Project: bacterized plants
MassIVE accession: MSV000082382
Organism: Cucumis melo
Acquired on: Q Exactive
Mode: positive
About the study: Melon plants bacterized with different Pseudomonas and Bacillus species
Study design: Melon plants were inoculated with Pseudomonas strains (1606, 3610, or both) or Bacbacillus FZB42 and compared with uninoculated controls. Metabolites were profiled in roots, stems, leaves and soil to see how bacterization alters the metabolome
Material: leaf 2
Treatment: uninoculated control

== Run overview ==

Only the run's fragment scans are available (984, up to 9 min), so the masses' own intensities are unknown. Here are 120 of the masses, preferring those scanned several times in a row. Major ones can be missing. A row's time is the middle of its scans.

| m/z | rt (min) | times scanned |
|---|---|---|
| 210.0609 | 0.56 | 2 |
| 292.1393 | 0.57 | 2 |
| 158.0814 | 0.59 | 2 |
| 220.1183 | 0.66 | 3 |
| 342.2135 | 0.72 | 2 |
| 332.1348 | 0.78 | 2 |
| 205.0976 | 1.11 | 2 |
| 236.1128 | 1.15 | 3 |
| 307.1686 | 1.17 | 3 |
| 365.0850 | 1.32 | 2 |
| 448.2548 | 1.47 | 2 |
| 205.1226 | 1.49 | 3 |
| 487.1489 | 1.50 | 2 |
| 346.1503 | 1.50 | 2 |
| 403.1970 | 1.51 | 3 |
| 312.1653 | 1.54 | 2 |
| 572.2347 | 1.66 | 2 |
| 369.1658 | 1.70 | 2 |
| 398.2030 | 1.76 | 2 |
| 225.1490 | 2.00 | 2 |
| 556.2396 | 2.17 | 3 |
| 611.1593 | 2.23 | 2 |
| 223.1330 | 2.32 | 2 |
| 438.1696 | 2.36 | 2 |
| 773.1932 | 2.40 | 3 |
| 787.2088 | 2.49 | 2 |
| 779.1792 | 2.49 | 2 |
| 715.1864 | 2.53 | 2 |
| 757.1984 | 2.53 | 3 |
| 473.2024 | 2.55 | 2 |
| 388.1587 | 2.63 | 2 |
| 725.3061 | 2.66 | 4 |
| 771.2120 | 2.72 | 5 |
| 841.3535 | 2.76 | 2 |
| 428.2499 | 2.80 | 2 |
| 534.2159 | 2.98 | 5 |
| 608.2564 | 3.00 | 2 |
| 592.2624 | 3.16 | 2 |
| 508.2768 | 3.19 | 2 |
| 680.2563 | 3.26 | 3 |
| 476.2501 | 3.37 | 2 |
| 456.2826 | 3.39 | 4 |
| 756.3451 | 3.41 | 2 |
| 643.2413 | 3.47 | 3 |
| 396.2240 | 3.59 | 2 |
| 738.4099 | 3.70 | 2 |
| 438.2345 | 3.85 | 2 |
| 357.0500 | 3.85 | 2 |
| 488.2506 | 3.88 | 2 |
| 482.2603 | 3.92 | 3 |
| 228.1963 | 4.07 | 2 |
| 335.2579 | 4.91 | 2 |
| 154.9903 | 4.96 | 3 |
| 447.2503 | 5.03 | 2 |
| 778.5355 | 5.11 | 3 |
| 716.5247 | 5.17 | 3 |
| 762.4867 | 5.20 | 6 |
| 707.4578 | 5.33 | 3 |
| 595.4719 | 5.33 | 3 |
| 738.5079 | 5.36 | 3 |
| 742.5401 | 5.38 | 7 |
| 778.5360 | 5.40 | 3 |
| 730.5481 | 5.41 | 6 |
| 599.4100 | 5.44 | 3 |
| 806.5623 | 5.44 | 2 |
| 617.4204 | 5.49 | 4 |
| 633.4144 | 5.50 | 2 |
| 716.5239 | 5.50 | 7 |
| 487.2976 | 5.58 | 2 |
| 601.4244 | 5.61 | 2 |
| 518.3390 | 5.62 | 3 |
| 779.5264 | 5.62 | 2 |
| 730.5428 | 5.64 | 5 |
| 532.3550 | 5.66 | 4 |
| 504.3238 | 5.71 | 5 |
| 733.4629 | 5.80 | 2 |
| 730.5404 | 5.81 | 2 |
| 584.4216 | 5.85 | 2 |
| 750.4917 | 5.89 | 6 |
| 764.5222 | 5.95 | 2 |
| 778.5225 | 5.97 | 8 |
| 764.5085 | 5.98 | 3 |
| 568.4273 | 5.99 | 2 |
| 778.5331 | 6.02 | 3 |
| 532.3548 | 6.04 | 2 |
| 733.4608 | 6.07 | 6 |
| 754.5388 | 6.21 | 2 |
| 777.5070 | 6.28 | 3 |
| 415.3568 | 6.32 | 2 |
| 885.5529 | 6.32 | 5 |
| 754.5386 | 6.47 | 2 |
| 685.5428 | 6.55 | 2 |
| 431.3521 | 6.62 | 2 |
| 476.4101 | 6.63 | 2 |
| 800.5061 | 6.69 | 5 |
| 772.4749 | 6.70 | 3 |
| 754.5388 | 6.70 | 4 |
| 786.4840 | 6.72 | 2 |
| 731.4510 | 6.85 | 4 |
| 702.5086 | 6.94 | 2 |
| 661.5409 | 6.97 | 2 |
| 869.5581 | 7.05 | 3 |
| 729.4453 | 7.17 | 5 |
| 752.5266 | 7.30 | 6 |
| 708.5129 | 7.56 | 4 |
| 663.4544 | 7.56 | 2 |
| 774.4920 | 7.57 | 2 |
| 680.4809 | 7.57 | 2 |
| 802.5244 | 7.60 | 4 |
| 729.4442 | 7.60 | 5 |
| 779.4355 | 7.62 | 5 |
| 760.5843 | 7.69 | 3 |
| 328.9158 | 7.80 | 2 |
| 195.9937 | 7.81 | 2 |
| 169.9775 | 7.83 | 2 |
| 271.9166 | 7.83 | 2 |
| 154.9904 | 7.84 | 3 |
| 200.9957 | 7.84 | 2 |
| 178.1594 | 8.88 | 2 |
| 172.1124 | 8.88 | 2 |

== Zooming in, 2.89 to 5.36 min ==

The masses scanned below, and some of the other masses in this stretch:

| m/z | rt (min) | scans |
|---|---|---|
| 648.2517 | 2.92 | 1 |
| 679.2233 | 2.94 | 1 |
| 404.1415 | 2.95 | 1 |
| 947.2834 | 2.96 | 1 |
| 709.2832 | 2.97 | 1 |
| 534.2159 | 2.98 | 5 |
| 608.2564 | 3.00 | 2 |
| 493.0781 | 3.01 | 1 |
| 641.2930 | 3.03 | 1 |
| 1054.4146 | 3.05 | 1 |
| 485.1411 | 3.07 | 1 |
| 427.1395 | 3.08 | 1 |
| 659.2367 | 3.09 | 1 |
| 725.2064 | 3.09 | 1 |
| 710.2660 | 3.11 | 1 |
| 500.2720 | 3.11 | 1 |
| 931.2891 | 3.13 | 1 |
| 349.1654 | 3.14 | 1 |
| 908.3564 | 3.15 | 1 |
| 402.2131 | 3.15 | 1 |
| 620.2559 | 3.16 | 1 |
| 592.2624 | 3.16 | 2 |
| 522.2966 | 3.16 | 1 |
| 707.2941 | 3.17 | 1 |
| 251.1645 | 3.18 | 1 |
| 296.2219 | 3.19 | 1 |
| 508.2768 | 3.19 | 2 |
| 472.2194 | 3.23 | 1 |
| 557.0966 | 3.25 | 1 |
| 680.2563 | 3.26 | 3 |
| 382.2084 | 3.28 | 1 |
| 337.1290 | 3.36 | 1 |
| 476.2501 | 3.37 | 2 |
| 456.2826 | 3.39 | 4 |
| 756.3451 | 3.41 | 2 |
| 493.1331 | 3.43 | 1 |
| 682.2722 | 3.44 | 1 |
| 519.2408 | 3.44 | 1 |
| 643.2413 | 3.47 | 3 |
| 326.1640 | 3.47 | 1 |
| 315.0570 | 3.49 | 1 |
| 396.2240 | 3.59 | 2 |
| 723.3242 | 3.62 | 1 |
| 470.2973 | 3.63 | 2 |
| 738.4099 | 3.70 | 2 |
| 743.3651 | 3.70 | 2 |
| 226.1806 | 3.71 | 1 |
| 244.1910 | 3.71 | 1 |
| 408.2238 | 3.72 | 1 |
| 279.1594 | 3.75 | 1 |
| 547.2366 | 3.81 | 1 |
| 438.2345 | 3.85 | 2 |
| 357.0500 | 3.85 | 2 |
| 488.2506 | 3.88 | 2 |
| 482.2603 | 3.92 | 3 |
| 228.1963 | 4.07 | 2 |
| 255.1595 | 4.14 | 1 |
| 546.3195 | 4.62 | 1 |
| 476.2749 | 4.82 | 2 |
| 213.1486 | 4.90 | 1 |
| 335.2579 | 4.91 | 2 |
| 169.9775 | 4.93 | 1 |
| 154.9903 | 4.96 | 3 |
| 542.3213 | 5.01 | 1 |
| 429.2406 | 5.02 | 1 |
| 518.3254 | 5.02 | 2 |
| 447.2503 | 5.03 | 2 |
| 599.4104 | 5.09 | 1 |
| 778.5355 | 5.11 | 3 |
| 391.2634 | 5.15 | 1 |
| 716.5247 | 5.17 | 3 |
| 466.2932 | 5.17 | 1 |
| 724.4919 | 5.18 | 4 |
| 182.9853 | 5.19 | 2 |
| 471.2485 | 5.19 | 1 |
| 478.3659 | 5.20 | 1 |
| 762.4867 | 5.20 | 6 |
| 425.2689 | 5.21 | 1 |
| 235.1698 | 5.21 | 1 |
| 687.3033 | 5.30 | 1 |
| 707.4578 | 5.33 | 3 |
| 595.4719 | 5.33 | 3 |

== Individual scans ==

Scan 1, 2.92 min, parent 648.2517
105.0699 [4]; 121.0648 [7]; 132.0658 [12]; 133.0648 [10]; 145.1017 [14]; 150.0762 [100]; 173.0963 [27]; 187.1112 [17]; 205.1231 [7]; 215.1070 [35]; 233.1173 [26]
Tentative formulas, best first: C28H42NO16+, score 0.68. The first would be C28H38O16 as [M+NH4]+. If C28H42NO16+: assigned product ions: 233.1173 C14H17O3+, 215.1070 C14H15O2+, 205.1231 C13H17O2+, 187.1112 C13H15O+, 173.0963 C12H13O+, 150.0762 C5H12NO4+, 145.1017 C11H13+, 133.0648 C9H9O+, 121.0648 C8H9O+, 105.0699 C8H9+. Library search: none.

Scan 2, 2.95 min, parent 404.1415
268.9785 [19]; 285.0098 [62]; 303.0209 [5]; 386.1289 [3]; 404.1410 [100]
Reads as siloxane background ion. Confidence 0.95.

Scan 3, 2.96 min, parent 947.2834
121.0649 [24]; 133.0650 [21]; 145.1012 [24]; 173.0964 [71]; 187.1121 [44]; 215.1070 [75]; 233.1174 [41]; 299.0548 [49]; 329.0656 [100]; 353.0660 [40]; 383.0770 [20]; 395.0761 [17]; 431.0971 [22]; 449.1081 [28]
Low-mass fragments fit 145.1012 C11H13+, 121.0649 C8H9O+. Formula: undetermined. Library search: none.

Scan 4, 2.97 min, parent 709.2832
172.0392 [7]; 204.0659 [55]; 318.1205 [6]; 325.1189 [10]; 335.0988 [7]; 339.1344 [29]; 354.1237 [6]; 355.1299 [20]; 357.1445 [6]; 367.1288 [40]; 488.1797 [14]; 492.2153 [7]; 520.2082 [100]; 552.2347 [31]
Formula: undetermined. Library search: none.

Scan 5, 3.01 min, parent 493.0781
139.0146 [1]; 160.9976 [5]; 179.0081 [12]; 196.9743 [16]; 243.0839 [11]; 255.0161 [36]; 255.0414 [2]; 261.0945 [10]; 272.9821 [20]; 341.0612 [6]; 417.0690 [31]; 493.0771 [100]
Tentative formulas, best first: C23H19ClN2NaO7+, score 0.09. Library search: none.

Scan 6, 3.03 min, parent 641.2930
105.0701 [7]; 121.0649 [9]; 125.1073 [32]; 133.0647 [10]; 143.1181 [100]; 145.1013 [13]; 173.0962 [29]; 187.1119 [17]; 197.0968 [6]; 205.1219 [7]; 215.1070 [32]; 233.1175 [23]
Low-mass fragments fit 145.1013 C11H13+, 143.1181 C7H15N2O+, 125.1073 C7H13N2+, 121.0649 C8H9O+, 105.0701 C8H9+. Tentative formulas, best first: C30H45N2O13+, score 0.37. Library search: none.

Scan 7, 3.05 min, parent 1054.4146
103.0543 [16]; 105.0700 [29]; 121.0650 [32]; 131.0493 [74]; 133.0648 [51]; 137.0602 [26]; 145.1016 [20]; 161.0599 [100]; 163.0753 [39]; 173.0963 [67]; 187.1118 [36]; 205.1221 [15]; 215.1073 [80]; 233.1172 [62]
Low-mass fragments fit 145.1016 C11H13+, 137.0602 C8H9O2+, 121.0650 C8H9O+, 105.0700 C8H9+, 103.0543 C8H7+. Formula: undetermined. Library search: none.

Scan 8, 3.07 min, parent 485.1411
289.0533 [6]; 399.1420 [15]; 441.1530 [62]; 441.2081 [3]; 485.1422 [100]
Ion C23H26NaO10+, likely [M+Na]+ of C23H26O10; structure open. Confidence 0.83.
Peak formulas, by exact mass: m/z 289.0533 C9H14NaO9+; m/z 399.1420 C20H24NaO7+ (loss of C3H2O3); m/z 441.1530 C22H26NaO8+ (loss of CO2); m/z 485.1422 C23H26NaO10+ precursor

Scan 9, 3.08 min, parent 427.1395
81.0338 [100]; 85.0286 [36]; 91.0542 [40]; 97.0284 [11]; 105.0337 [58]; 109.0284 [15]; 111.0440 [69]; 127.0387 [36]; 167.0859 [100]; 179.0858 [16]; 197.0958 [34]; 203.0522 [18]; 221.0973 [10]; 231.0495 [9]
Tentative composition C23H23O8+. Confidence 0.51.
Peak formulas, by exact mass: m/z 81.0338 C5H5O+; m/z 85.0286 C4H5O2+; m/z 91.0542 C7H7+; m/z 97.0284 C5H5O2+; m/z 105.0337 C7H5O+; m/z 109.0284 C6H5O2+; m/z 111.0440 C6H7O2+; m/z 127.0387 C6H7O3+; m/z 167.0859 C13H11+; m/z 179.0858 C14H11+; m/z 197.0958 C14H13O+; m/z 231.0495 C9H11O7+

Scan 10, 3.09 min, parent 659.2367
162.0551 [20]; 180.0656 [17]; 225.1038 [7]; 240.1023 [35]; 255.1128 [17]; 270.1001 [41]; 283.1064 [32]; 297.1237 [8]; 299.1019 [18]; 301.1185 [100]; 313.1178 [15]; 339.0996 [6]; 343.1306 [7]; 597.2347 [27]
Tentative composition C34H35N4O10+. Confidence 0.67.
Peak formulas, by exact mass: m/z 162.0551 C9H8NO2+; m/z 180.0656 C9H10NO3+; m/z 240.1023 C15H14NO2+; m/z 255.1128 C15H15N2O2+; m/z 270.1001 C15H14N2O3+•; m/z 283.1064 C13H17NO6+•; m/z 297.1237 C17H17N2O3+; m/z 299.1019 C16H15N2O4+; m/z 301.1185 C16H17N2O4+; m/z 313.1178 C17H17N2O4+; m/z 597.2347 C33H33N4O7+ (loss of CH2O3)

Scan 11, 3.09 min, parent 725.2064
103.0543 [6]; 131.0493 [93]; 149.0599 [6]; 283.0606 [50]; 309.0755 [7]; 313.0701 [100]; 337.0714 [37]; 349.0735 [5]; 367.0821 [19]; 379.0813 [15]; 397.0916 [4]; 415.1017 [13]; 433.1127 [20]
Ion C36H37O16+, likely [M+H]+ of C36H36O16; structure open. Confidence 0.94. Likely class: Flavonoids.
Candidates for C36H36O16 [M+H]+, with the chance of each: O=C(C=Cc1ccccc1)OCC1OC(OC2C(c3c(O)cc4oc(-c5ccc(O)cc5)cc(=O)c4c3O)OC(CO)C(O)C2O)C(O)C(O)C1O (in silico) (0.09); O=C(C=Cc1ccccc1)OCC1OC(Oc2cc3oc(-c4ccc(O)cc4)cc(=O)c3c(O)c2C2OC(CO)C(O)C(O)C2O)C(O)C(O)C1O (in silico) (0.07); something else (0.84)
Peak formulas, by exact mass: m/z 103.0543 C8H7+; m/z 131.0493 C9H7O+; m/z 149.0599 C9H9O2+; m/z 283.0606 C16H11O5+; m/z 309.0755 C18H13O5+; m/z 313.0701 C17H13O6+; m/z 337.0714 C19H13O6+; m/z 367.0821 C20H15O7+; m/z 379.0813 C21H15O7+; m/z 397.0916 C21H17O8+; m/z 415.1017 C21H19O9+; m/z 433.1127 C21H21O10+

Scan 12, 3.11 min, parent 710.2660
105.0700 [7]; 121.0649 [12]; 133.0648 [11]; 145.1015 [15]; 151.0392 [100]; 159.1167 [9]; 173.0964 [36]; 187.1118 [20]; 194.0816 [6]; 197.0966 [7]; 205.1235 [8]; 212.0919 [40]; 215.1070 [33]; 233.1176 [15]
Tentative composition C33H44NO16+. Confidence 0.75.
Peak formulas, by exact mass: m/z 105.0700 C8H9+; m/z 121.0649 C8H9O+; m/z 133.0648 C9H9O+; m/z 145.1015 C11H13+; m/z 151.0392 C8H7O3+; m/z 159.1167 C12H15+; m/z 173.0964 C12H13O+; m/z 187.1118 C13H15O+; m/z 194.0816 C10H12NO3+; m/z 197.0966 C14H13O+; m/z 212.0919 C10H14NO4+; m/z 215.1070 C14H15O2+; m/z 233.1176 C14H17O3+

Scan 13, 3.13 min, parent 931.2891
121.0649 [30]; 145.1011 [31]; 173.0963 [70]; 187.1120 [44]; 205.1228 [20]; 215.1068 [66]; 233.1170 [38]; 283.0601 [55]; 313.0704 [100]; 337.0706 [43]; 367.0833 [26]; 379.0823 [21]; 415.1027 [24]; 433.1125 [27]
Low-mass fragments fit 145.1011 C11H13+, 121.0649 C8H9O+. Formula: undetermined. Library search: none.

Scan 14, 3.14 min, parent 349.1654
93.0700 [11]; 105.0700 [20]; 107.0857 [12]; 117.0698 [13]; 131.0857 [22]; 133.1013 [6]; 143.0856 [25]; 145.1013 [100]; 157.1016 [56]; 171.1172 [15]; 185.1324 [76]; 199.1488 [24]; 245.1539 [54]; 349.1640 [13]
Tentative composition C19H25O6+. Confidence 0.51.
Peak formulas, by exact mass: m/z 93.0700 C7H9+; m/z 105.0700 C8H9+; m/z 107.0857 C8H11+; m/z 117.0698 C9H9+; m/z 131.0857 C10H11+; m/z 133.1013 C10H13+; m/z 143.0856 C11H11+; m/z 145.1013 C11H13+; m/z 157.1016 C12H13+; m/z 171.1172 C13H15+; m/z 185.1324 C14H17+; m/z 199.1488 C15H19+; m/z 245.1539 C16H21O2+; m/z 349.1640 C19H25O6+ precursor

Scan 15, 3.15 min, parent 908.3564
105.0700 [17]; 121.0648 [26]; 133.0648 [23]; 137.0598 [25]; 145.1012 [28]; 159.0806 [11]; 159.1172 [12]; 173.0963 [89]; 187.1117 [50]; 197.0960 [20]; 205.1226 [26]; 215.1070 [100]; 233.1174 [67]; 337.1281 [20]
Low-mass fragments fit 159.1172 C12H15+, 145.1012 C11H13+, 121.0648 C8H9O+, 105.0700 C8H9+. Formula: undetermined. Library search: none.

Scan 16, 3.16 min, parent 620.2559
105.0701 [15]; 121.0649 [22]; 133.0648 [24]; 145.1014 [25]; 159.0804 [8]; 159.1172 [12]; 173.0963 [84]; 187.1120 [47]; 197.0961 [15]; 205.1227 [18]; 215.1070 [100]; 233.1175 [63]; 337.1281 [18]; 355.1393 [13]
Ion C27H42NO15+, likely [M+NH4]+ of C27H38O15; structure open. Confidence 0.73.
Peak formulas, by exact mass: m/z 105.0701 C8H9+; m/z 121.0649 C8H9O+; m/z 133.0648 C9H9O+; m/z 145.1014 C11H13+; m/z 159.0804 C11H11O+; m/z 159.1172 C12H15+; m/z 173.0963 C12H13O+; m/z 187.1120 C13H15O+; m/z 197.0961 C14H13O+; m/z 205.1227 C13H17O2+; m/z 215.1070 C14H15O2+; m/z 233.1175 C14H17O3+; m/z 337.1281 C17H21O7+; m/z 355.1393 C17H23O8+

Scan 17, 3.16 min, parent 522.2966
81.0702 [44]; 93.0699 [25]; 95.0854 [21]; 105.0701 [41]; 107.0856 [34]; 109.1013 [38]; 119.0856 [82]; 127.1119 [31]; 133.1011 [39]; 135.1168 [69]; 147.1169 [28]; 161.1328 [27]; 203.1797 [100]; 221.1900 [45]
Low-mass fragments fit 161.1328 C12H17+, 147.1169 C11H15+, 135.1168 C10H15+, 133.1011 C10H13+, 127.1119 C8H15O+, 119.0856 C9H11+, 109.1013 C8H13+, 107.0856 C8H11+, 105.0701 C8H9+, 95.0854 C7H11+, 93.0699 C7H9+, 81.0702 C6H9+. Tentative formulas, best first: C30H40N3O5+, score 0.44. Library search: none.

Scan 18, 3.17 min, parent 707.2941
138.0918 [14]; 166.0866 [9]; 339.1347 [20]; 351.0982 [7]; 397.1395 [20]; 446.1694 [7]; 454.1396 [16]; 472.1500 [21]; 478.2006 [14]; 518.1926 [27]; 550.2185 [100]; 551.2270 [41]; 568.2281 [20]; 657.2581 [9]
Ion C36H43N4O11+, likely [M+H]+ of C36H42N4O11; structure open. Confidence 0.75.
Peak formulas, by exact mass: m/z 138.0918 C8H12NO+; m/z 166.0866 C9H12NO2+; m/z 339.1347 C19H19N2O4+; m/z 351.0982 C19H15N2O5+; m/z 397.1395 C21H21N2O6+; m/z 454.1396 C26H20N3O5+; m/z 472.1500 C26H22N3O6+; m/z 478.2006 C31H28NO4+; m/z 518.1926 C28H28N3O7+; m/z 550.2185 C29H32N3O8+; m/z 551.2270 C31H35O9+; m/z 568.2281 C29H34N3O9+; m/z 657.2581 C35H37N4O9+

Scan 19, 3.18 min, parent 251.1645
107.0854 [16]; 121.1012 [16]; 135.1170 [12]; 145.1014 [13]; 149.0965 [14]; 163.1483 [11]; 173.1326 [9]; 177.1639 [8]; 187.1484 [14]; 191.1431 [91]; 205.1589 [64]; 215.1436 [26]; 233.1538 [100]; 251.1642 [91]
The ion is C15H23O3+. Confidence 1.00.
Peak formulas, by exact mass: m/z 107.0854 C8H11+; m/z 121.1012 C9H13+; m/z 135.1170 C10H15+; m/z 145.1014 C11H13+; m/z 149.0965 C10H13O+; m/z 163.1483 C12H19+ (loss of C3H4O3); m/z 173.1326 C13H17+ (loss of C2H6O3); m/z 177.1639 C13H21+ (loss of C2H2O3); m/z 187.1484 C14H19+ (loss of CH2O2 + H2O); m/z 191.1431 C13H19O+ (loss of C2H4O2); m/z 205.1589 C14H21O+ (loss of CH2O2); m/z 215.1436 C15H19O+ (loss of 2 H2O); m/z 233.1538 C15H21O2+ (loss of H2O); m/z 251.1642 C15H23O3+ precursor

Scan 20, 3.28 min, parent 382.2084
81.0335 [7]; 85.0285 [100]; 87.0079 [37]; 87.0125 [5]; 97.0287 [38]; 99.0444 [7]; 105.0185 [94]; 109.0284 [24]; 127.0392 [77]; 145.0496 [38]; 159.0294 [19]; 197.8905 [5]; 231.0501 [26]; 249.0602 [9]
Ion C16H32NO9+, likely [M+NH4]+ of C16H28O9; structure open. Confidence 1.00. Likely class: Fatty Acyls.
Peak formulas, by exact mass: m/z 81.0335 C5H5O+; m/z 85.0285 C4H5O2+; m/z 87.0079 C3H3O3+; m/z 97.0287 C5H5O2+; m/z 99.0444 C5H7O2+; m/z 105.0185 C3H5O4+; m/z 109.0284 C6H5O2+; m/z 127.0392 C6H7O3+; m/z 145.0496 C6H9O4+; m/z 159.0294 C6H7O5+

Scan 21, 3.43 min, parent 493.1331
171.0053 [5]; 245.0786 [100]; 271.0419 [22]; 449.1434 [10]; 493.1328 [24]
Ion C21H26NaO12+, likely [M+Na]+ of C21H26O12; structure open. Confidence 0.99.
Candidates for C21H26O12 [M+Na]+, with the chance of each: CCCCOC(=O)c1ccccc1C(=O)OC1OC(COC(=O)CC(=O)O)C(O)C(O)C1O (in silico) (0.14); something else (0.86)
Peak formulas, by exact mass: m/z 245.0786 C12H14NaO4+; m/z 271.0419 C9H12NaO8+; m/z 449.1434 C20H26NaO10+ (loss of CO2); m/z 493.1328 C21H26NaO12+ precursor

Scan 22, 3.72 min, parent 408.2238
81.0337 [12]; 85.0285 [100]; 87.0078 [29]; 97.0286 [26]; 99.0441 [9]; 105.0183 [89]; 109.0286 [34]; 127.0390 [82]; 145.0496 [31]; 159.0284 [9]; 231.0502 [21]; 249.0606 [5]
Ion C18H34NO9+, likely [M+NH4]+ of C18H30O9; structure open. Confidence 0.99.
Peak formulas, by exact mass: m/z 81.0337 C5H5O+; m/z 85.0285 C4H5O2+; m/z 87.0078 C3H3O3+; m/z 97.0286 C5H5O2+; m/z 99.0441 C5H7O2+; m/z 105.0183 C3H5O4+; m/z 109.0286 C6H5O2+; m/z 127.0390 C6H7O3+; m/z 145.0496 C6H9O4+; m/z 159.0284 C6H7O5+; m/z 249.0606 C9H13O8+

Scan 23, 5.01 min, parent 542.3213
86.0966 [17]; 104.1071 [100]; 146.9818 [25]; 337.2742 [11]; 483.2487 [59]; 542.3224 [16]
Ion C26H50NNaO7P+, likely [M+Na]+ of C26H50NO7P; structure open. Confidence 0.99. Likely class: Glycerophospholipids.
Peak formulas, by exact mass: m/z 86.0966 C5H12N+; m/z 104.1071 C5H14NO+; m/z 146.9818 C2H5NaO4P+; m/z 337.2742 C21H37O3+; m/z 483.2487 C23H41NaO7P+ (loss of C3H9N); m/z 542.3224 C26H50NNaO7P+ precursor

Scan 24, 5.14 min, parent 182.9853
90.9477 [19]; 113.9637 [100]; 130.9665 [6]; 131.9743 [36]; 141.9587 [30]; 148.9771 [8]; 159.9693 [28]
Reads as inorganic or metal-containing ion. Confidence 0.80.

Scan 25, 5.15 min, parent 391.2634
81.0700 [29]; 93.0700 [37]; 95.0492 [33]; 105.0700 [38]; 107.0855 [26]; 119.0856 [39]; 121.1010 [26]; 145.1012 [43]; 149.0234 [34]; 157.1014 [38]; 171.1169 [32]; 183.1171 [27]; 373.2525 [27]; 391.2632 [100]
Tentative composition C27H35O2+. Confidence 0.81.
Peak formulas, by exact mass: m/z 81.0700 C6H9+; m/z 93.0700 C7H9+; m/z 95.0492 C6H7O+; m/z 105.0700 C8H9+; m/z 107.0855 C8H11+; m/z 119.0856 C9H11+; m/z 121.1010 C9H13+; m/z 145.1012 C11H13+; m/z 157.1014 C12H13+; m/z 171.1169 C13H15+; m/z 183.1171 C14H15+; m/z 373.2525 C27H33O+ (loss of H2O); m/z 391.2632 C27H35O2+ precursor

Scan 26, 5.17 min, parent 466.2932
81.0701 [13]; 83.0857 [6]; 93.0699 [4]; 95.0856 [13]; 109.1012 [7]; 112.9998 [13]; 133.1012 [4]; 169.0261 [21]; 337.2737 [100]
[M+NH4]+ of C22H41O7P; a weak lead is CCCCCC=CCC=CCCCCCCCC(=O)OCC(O)COP(=O)(O)OC or something close to it. Confidence 0.52. Likely class: Glycerophospholipids.
Peak formulas, by exact mass: m/z 81.0701 C6H9+; m/z 83.0857 C6H11+; m/z 93.0699 C7H9+; m/z 95.0856 C7H11+; m/z 109.1012 C8H13+; m/z 112.9998 CH6O4P+; m/z 133.1012 C10H13+; m/z 169.0261 C4H10O5P+; m/z 337.2737 C21H37O3+

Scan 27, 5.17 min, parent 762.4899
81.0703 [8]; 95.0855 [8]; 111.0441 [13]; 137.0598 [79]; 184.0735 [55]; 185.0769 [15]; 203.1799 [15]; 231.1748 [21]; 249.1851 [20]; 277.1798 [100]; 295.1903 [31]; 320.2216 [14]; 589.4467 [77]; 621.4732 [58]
Low-mass fragments fit 111.0441 C6H7O2+, 95.0855 C7H11+, 81.0703 C6H9+. Formula: undetermined. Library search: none.

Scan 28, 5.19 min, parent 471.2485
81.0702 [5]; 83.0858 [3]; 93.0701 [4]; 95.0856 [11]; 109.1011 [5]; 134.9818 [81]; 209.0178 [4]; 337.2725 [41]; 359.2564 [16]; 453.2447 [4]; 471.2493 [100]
Appears at about the same time as scan 26, and together they fit one molecule, C22H41O7P, as [M+NH4]+ there and [M+Na]+ here. [M+Na]+ of C22H41O7P; a weak lead is CCCCCC=CCC=CCCCCCCCC(=O)OCC(O)COP(=O)(O)OC or something close to it. Confidence 0.53. Likely class: Glycerophospholipids.
Peak formulas, by exact mass: m/z 81.0702 C6H9+; m/z 83.0858 C6H11+; m/z 93.0701 C7H9+; m/z 95.0856 C7H11+; m/z 109.1011 C8H13+; m/z 134.9818 CH5NaO4P+; m/z 209.0178 C4H11NaO6P+; m/z 337.2725 C19H38NaO3+; m/z 359.2564 C21H36NaO3+; m/z 471.2493 C22H41NaO7P+ precursor

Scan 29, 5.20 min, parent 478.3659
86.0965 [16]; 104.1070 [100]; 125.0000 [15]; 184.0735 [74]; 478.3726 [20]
Ion C25H53NO5P+, likely [M+H]+ of C25H52NO5P; structure open. Confidence 0.84. Likely class: Glycerophospholipids.
Peak formulas, by exact mass: m/z 86.0965 C5H12N+; m/z 104.1070 C5H14NO+; m/z 125.0000 C2H6O4P+; m/z 184.0735 C5H15NO4P+

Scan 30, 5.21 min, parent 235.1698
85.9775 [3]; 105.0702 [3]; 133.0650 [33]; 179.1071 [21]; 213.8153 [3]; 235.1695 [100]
Ion C15H23O2+, likely [M+H]+ of C15H22O2; structure open. Confidence 0.92.
Candidates for C15H22O2 [M+H]+, with the chance of each: 3,5-Ditert-butyl-4-hydroxybenzaldehyde, CC(C)(C)c1cc(C=O)cc(C(C)(C)C)c1O (0.14); 3,5-Di-tert-butylsalicylaldehyde, CC(C)(C)c1cc(C=O)c(O)c(C(C)(C)C)c1 (0.03); something else (0.83)
Peak formulas, by exact mass: m/z 105.0702 C8H9+; m/z 133.0650 C9H9O+; m/z 179.1071 C11H15O2+ (loss of C4H8); m/z 235.1695 C15H23O2+ precursor

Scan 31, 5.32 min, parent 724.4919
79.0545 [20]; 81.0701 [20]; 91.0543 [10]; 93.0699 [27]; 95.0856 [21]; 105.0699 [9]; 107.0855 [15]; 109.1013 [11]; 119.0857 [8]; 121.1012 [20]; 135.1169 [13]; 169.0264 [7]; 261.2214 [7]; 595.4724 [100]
Tentative composition C40H71NO8P+. Confidence 0.86.
Peak formulas, by exact mass: m/z 79.0545 C6H7+; m/z 81.0701 C6H9+; m/z 91.0543 C7H7+; m/z 93.0699 C7H9+; m/z 95.0856 C7H11+; m/z 105.0699 C8H9+; m/z 107.0855 C8H11+; m/z 109.1013 C8H13+; m/z 119.0857 C9H11+; m/z 121.1012 C9H13+; m/z 135.1169 C10H15+; m/z 169.0264 C4H10O5P+; m/z 261.2214 C18H29O+

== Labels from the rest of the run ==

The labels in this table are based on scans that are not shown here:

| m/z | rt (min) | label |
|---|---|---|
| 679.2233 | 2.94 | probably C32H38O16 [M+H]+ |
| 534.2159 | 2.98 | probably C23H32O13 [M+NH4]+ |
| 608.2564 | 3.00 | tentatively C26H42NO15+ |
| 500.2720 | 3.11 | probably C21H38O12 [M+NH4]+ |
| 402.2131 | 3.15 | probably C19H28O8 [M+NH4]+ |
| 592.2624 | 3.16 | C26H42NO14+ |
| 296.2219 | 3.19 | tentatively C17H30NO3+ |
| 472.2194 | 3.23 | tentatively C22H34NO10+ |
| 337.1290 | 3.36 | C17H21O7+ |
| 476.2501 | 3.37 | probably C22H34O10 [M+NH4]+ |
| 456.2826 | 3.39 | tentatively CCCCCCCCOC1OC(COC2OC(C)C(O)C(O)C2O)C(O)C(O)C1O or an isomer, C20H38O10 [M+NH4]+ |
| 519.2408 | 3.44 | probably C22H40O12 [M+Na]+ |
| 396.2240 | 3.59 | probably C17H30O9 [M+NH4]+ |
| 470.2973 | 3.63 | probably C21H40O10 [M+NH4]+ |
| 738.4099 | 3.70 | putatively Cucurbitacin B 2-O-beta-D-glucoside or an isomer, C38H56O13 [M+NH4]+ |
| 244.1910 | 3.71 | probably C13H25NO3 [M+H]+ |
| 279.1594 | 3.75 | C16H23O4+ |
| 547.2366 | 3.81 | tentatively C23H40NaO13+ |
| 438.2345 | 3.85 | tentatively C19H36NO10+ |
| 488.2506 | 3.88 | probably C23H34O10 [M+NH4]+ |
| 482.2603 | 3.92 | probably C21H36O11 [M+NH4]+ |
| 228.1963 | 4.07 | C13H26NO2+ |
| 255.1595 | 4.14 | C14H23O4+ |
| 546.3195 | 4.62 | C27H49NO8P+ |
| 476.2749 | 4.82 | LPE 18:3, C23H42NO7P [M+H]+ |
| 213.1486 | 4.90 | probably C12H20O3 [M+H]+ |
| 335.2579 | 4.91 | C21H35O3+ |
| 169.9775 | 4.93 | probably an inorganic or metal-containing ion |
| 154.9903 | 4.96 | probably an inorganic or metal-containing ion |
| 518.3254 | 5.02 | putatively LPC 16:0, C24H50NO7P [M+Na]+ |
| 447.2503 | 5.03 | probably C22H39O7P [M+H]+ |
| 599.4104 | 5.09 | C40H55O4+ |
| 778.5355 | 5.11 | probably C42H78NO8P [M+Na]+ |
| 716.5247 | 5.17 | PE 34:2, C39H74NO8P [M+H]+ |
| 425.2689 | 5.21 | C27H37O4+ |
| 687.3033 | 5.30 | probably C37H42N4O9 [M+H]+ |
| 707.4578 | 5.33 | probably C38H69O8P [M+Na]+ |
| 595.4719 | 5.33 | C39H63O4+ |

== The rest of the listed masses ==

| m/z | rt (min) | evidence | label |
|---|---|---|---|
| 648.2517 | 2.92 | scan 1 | no label |
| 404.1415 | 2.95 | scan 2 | probably a siloxane background ion |
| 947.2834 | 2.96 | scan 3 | no label |
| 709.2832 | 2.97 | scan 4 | no label |
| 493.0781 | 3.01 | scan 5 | no label |
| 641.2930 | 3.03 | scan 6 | no label |
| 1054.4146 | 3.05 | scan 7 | no label |
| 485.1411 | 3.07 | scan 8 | probably C23H26O10 [M+Na]+ |
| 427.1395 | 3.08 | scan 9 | tentatively C23H23O8+ |
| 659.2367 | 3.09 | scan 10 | tentatively C34H35N4O10+ |
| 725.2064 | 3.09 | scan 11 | probably C36H36O16 [M+H]+ |
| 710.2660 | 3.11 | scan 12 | tentatively C33H44NO16+ |
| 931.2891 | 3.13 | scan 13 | no label |
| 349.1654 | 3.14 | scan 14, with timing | probably [M+H-2H2O]+ of the molecule that gives 402.2131 (C19H28O8) |
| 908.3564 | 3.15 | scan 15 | no label |
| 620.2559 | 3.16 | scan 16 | probably C27H38O15 [M+NH4]+ |
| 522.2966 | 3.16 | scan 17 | no label |
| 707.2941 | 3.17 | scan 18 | probably C36H42N4O11 [M+H]+ |
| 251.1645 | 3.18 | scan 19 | C15H23O3+ |
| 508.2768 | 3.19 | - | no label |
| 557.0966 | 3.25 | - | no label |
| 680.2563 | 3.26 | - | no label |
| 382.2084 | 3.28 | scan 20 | probably C16H28O9 [M+NH4]+ |
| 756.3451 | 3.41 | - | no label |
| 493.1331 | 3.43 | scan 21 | probably C21H26O12 [M+Na]+ |
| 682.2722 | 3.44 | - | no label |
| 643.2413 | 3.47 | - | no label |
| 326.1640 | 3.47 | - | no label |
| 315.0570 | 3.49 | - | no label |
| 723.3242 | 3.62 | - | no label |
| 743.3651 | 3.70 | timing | probably [M+Na]+ of the molecule that gives 738.4099 (putatively Cucurbitacin B 2-O-beta-D-glucoside or an isomer) |
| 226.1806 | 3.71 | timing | probably [M+H-H2O]+ of the molecule that gives 244.1910 (C13H25NO3) |
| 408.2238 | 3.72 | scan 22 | probably C18H30O9 [M+NH4]+ |
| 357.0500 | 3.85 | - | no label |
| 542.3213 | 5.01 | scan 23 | probably C26H50NO7P [M+Na]+ |
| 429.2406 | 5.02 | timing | probably [M+H-H2O]+ of the molecule that gives 447.2503 (C22H39O7P) |
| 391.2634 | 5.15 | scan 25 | tentatively C27H35O2+ |
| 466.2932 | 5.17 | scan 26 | tentatively CCCCCC=CCC=CCCCCCCCC(=O)OCC(O)COP(=O)(O)OC or an isomer, C22H41O7P [M+NH4]+ |
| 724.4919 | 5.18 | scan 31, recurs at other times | tentatively C40H71NO8P+ (perhaps background, or a peak's tail) |
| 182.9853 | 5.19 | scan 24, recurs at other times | probably an inorganic or metal-containing ion (perhaps background, or a peak's tail) |
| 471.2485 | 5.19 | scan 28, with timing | probably [M+Na]+ of the molecule that gives 466.2932 (tentatively CCCCCC=CCC=CCCCCCCCC(=O)OCC(O)COP(=O)(O)OC or an isomer) |
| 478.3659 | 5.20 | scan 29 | probably C25H52NO5P [M+H]+ |
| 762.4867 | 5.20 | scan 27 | no label |
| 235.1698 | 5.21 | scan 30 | probably C15H22O2 [M+H]+ |

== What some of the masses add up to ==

- At 3.15 min, 2 masses probably come from one molecule, C19H28O8: 402.2131 [M+NH4]+ and 349.1654 [M+H-2H2O]+.
- At 3.70 min, 2 masses probably come from one molecule, putatively Cucurbitacin B 2-O-beta-D-glucoside or an isomer (C38H56O13): 738.4099 [M+NH4]+ and 743.3651 [M+Na]+.
- At 3.71 min, 2 masses probably come from one molecule, C13H25NO3: 244.1910 [M+H]+ and 226.1806 [M+H-H2O]+.
- At 5.03 min, 2 masses probably come from one molecule, C22H39O7P: 447.2503 [M+H]+ and 429.2406 [M+H-H2O]+.
- At 5.17 min, 2 masses probably come from one molecule, tentatively CCCCCC=CCC=CCCCCCCCC(=O)OCC(O)COP(=O)(O)OC or an isomer (C22H41O7P): 466.2932 [M+NH4]+ and 471.2485 [M+Na]+.